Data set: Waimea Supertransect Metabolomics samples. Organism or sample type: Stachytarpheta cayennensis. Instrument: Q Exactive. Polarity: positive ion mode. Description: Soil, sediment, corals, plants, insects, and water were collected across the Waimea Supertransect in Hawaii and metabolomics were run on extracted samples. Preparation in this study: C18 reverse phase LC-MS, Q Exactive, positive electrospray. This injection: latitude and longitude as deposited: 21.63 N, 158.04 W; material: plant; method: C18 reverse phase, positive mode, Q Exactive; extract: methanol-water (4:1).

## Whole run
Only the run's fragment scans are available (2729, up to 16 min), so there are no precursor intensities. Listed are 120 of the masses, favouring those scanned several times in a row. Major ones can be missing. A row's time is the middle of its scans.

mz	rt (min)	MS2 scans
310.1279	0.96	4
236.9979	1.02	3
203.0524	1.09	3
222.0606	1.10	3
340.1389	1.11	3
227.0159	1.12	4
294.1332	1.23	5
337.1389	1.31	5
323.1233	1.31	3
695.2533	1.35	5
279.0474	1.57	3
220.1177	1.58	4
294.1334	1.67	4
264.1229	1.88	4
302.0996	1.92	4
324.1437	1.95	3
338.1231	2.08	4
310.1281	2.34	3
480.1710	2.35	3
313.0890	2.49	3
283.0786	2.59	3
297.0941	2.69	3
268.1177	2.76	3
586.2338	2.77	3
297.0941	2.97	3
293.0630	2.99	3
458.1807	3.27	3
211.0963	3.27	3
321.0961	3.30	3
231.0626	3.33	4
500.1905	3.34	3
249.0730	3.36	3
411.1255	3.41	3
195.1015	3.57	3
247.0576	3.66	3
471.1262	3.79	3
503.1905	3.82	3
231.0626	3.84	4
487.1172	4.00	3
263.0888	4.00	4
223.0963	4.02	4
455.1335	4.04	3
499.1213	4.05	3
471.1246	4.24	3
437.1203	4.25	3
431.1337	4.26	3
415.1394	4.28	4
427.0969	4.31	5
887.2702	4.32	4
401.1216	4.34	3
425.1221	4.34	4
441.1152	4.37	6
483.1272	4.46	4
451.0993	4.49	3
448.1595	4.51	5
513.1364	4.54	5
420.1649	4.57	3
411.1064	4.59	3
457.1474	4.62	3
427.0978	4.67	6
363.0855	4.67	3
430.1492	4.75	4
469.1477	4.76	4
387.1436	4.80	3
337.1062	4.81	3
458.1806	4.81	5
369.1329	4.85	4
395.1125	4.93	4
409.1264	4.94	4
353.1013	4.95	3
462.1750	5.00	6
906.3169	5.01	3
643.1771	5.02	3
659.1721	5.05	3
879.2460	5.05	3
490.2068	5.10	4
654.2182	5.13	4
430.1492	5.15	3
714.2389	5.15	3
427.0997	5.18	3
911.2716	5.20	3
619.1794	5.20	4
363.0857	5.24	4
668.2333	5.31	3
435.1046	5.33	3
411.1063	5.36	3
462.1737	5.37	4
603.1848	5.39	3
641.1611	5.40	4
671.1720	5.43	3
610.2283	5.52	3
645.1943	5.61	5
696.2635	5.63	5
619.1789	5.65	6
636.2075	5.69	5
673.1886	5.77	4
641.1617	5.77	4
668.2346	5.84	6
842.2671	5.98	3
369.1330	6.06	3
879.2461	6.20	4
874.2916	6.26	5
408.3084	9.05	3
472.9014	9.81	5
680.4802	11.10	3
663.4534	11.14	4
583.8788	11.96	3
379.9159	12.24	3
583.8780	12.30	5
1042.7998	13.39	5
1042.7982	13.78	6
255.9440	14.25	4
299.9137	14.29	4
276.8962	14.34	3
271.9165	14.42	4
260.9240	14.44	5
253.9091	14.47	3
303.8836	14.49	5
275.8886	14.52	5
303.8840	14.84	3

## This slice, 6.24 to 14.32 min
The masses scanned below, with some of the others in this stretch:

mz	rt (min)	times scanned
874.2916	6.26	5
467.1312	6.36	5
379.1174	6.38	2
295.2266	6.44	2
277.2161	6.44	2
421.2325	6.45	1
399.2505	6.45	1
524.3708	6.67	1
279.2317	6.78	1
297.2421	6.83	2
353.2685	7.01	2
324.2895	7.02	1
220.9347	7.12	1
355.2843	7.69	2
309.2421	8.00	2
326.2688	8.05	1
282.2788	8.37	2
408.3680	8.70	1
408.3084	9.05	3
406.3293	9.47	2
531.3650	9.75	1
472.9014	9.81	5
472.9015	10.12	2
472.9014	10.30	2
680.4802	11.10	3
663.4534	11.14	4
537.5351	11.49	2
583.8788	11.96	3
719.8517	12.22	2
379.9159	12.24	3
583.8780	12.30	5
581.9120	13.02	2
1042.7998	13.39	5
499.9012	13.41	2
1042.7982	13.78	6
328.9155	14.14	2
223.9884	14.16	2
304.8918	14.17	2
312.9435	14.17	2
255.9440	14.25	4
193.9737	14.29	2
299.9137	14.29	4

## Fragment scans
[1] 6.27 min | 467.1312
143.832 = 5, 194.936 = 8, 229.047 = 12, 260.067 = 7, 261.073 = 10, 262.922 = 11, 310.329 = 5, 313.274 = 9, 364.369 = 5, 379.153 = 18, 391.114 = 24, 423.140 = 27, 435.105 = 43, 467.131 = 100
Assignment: Likely formula C23H24O9 ([M+Na]+, ion C23H24NaO9+).

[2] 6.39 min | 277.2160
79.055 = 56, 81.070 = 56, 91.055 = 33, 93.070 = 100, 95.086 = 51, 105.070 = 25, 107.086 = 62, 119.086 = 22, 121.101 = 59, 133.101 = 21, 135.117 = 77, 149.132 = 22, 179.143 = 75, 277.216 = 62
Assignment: Ion formula C18H29O2+; adduct and structure open.
Assigned peaks:
- 79.055 C6H7+
- 81.070 C6H9+
- 91.055 C7H7+
- 93.070 C7H9+
- 95.086 C7H11+
- 105.070 C8H9+
- 107.086 C8H11+
- 119.086 C9H11+
- 121.101 C9H13+
- 133.101 C10H13+
- 135.117 C10H15+
- 149.132 C11H17+
- 179.143 C12H19O+ loss of C6H10O
- 277.216 precursor

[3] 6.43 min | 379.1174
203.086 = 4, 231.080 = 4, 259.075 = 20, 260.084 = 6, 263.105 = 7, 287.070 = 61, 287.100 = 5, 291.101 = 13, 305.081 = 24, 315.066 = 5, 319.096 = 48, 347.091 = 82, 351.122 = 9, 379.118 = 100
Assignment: Ion formula C22H19O6+; adduct and structure open.
Assigned peaks:
- 203.086 C16H11+
- 305.081 C19H13O4+ loss of C3H6O2
- 315.066 C20H11O4+
- 319.096 C20H15O4+ loss of C2H4O2
- 347.091 C21H15O5+ loss of CH4O
- 379.118 precursor

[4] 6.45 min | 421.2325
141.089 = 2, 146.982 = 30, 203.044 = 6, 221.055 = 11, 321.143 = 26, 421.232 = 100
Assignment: Likely formula C18H39O7P ([M+Na]+, ion C18H39NaO7P+). Likely class: Organic phosphoric acids and derivatives.
Structure candidates for C18H39O7P [M+Na]+, most likely first:
- 17% Tri(butoxyethyl)phosphate, CCCCOCCOP(=O)(OCCOCCCC)OCCOCCCC
- 83% something else
Assigned peaks:
- 141.089 C6H14NaO2+
- 146.982 C2H5NaO4P+
- 203.044 C6H13NaO4P+
- 221.055 C6H15NaO5P+
- 421.232 precursor

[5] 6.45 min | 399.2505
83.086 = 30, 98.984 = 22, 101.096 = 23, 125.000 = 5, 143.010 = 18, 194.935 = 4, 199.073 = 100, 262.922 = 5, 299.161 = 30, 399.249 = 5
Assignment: Elutes with scan 4, and together they fit one molecule, C18H39O7P, as [M+Na]+ there and [M+H]+ here. [M+H]+ of C18H39O7P, probably Tri(butoxyethyl)phosphate, CCCCOCCOP(=O)(OCCOCCCC)OCCOCCCC. Likely class: Organic phosphoric acids and derivatives.
Structure candidates for C18H39O7P [M+H]+, most likely first:
- 89% Tri(butoxyethyl)phosphate, CCCCOCCOP(=O)(OCCOCCCC)OCCOCCCC
- 11% something else
Assigned peaks:
- 83.086 C6H11+
- 98.984 H4O4P+
- 101.096 C6H13O+ (*CCOCCCC)
- 125.000 C2H6O4P+
- 143.010 C2H8O5P+
- 199.073 C6H16O5P+
- 399.249 precursor

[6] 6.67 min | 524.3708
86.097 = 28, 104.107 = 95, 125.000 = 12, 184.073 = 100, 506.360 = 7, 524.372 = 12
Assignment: Fragments are those of a lysophosphatidylcholine. Mass fits LPC 18:0, C26H54NO7P, as [M+H]+.
Assigned peaks:
- 86.097 C5H12N+
- 104.107 C5H14NO+
- 125.000 C2H6O4P+
- 184.073 C5H15NO4P+
- 524.372 precursor

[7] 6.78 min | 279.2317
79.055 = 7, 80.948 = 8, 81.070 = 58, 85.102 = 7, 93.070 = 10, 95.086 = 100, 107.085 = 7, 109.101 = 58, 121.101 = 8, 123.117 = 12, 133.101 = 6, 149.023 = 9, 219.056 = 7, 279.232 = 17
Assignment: Ion formula C18H31O2+; adduct and structure open. Likely class: Fatty Acyls.
Assigned peaks:
- 79.055 C6H7+
- 81.070 C6H9+
- 85.102 C6H13+
- 93.070 C7H9+
- 95.086 C7H11+
- 107.085 C8H11+
- 109.101 C8H13+
- 121.101 C9H13+
- 123.117 C9H15+
- 133.101 C10H13+
- 279.232 precursor

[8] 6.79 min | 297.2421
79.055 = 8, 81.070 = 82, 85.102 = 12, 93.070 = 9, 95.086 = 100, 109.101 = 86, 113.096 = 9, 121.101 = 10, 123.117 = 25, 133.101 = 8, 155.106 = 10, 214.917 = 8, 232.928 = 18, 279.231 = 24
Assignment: Ion formula C18H33O3+; adduct and structure open.
Assigned peaks:
- 79.055 C6H7+
- 81.070 C6H9+
- 85.102 C6H13+
- 93.070 C7H9+
- 95.086 C7H11+
- 109.101 C8H13+
- 113.096 C7H13O+
- 121.101 C9H13+
- 123.117 C9H15+
- 133.101 C10H13+
- 155.106 C9H15O2+

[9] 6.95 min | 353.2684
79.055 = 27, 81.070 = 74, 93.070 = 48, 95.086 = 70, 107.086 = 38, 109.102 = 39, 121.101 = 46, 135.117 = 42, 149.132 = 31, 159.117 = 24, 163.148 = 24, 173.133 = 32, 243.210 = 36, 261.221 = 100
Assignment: [M+H]+ of MG 18:3, C21H36O4.
Assigned peaks:
- 79.055 C6H7+
- 81.070 C6H9+
- 93.070 C7H9+
- 95.086 C7H11+
- 107.086 C8H11+
- 109.102 C8H13+
- 121.101 C9H13+
- 135.117 C10H15+
- 149.132 C11H17+
- 159.117 C12H15+
- 163.148 C12H19+
- 173.133 C13H17+
- 243.210 C18H27+
- 261.221 C18H29O+ loss of C3H8O3

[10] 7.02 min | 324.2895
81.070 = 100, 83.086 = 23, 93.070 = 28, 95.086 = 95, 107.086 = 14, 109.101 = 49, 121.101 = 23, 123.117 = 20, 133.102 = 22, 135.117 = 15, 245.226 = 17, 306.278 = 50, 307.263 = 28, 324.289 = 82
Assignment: Ion formula C20H38NO2+; adduct and structure open.
Assigned peaks:
- 81.070 C6H9+
- 83.086 C6H11+
- 93.070 C7H9+
- 95.086 C7H11+
- 107.086 C8H11+
- 109.101 C8H13+
- 121.101 C9H13+
- 123.117 C9H15+
- 133.102 C10H13+
- 135.117 C10H15+
- 245.226 C18H29+
- 324.289 precursor

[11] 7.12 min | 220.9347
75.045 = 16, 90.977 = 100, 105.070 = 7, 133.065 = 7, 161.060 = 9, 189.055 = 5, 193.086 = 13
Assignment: Formula: undetermined. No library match.

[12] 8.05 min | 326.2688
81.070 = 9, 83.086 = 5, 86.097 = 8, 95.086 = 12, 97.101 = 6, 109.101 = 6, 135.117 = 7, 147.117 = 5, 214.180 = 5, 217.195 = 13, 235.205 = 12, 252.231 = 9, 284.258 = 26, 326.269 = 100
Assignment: Ion formula C19H36NO3+; adduct and structure open.
Assigned peaks:
- 81.070 C6H9+
- 83.086 C6H11+
- 86.097 C5H12N+
- 95.086 C7H11+
- 97.101 C7H13+
- 109.101 C8H13+
- 135.117 C10H15+
- 147.117 C11H15+
- 214.180 C12H24NO2+
- 217.195 C16H25+
- 284.258 C17H34NO2+ loss of C2H2O
- 326.269 precursor

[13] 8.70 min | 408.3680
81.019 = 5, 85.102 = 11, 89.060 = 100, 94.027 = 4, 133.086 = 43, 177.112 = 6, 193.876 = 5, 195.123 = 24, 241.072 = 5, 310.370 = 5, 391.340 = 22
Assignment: Likely formula C22H46O5 ([M+NH4]+, ion C22H50NO5+). Likely class: Organooxygen compounds.
Structure candidates for C22H46O5 [M+NH4]+, most likely first:
- 55% 2-[2-[2-(2-tetradecoxyethoxy)ethoxy]ethoxy]ethanol, CCCCCCCCCCCCCCOCCOCCOCCOCCO
- 45% something else
Assigned peaks:
- 85.102 C6H13+
- 195.123 C8H19O5+

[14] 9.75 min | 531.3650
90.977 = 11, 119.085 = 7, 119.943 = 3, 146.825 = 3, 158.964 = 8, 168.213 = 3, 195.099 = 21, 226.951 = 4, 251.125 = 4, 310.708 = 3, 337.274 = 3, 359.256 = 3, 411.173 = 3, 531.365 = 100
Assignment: Likely formula C30H52O6 ([M+Na]+, ion C30H52NaO6+).

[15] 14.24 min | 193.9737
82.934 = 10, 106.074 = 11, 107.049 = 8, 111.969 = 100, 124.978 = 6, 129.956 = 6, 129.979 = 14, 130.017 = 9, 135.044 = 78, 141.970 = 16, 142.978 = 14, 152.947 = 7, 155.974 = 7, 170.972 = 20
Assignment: Likely inorganic or metal-containing ion.

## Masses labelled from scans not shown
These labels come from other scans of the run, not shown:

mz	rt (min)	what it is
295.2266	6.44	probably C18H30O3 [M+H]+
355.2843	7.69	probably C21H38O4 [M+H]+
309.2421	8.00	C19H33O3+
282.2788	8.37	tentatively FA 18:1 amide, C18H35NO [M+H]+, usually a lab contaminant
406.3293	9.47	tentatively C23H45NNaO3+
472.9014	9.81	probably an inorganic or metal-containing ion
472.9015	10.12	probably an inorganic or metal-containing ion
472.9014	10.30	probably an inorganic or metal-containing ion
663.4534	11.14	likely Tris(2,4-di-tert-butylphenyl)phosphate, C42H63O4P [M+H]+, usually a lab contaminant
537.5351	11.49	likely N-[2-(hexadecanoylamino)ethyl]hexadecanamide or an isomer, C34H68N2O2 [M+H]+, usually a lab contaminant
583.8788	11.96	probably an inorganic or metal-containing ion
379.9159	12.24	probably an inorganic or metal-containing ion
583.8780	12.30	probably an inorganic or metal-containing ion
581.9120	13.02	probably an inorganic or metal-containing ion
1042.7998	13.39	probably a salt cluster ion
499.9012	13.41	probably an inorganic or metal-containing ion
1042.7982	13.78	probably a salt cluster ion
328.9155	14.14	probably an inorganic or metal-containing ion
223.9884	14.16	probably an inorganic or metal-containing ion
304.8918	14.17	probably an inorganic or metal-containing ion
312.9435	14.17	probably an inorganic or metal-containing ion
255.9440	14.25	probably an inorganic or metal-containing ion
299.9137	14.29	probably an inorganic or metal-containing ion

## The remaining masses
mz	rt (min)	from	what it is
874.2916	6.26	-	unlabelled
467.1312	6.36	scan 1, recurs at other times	probably C23H24O9 [M+Na]+ (perhaps background, or a peak's tail)
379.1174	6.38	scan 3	C22H19O6+
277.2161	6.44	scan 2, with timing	probably [M+H-H2O]+ of the molecule that gives 295.2266 (C18H30O3)
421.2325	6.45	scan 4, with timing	probably [M+Na]+ of the molecule that gives 399.2505 (likely Tri(butoxyethyl)phosphate), usually a lab contaminant
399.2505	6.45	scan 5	likely Tri(butoxyethyl)phosphate, C18H39O7P [M+H]+, usually a lab contaminant
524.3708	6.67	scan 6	LPC 18:0, C26H54NO7P [M+H]+
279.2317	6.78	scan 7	C18H31O2+
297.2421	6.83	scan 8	C18H33O3+
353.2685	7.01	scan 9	MG 18:3, C21H36O4 [M+H]+
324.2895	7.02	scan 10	C20H38NO2+
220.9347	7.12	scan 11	unlabelled
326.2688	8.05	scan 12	C19H36NO3+
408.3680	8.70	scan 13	probably C22H46O5 [M+NH4]+
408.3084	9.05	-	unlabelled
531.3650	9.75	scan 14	probably C30H52O6 [M+Na]+
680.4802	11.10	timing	probably [M+NH4]+ of the molecule that gives 663.4534 (likely Tris(2,4-di-tert-butylphenyl)phosphate), usually a lab contaminant
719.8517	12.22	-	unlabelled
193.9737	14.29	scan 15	probably an inorganic or metal-containing ion

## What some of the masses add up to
- At 6.44 min, 2 masses probably come from one molecule, C18H30O3: 295.2266 [M+H]+ and 277.2161 [M+H-H2O]+.
- At 6.45 min, 2 masses probably come from one molecule, likely Tri(butoxyethyl)phosphate (C18H39O7P), usually a lab contaminant: 399.2505 [M+H]+ and 421.2325 [M+Na]+.
- At 11.14 min, 2 masses probably come from one molecule, likely Tris(2,4-di-tert-butylphenyl)phosphate (C42H63O4P), usually a lab contaminant: 663.4534 [M+H]+ and 680.4802 [M+NH4]+.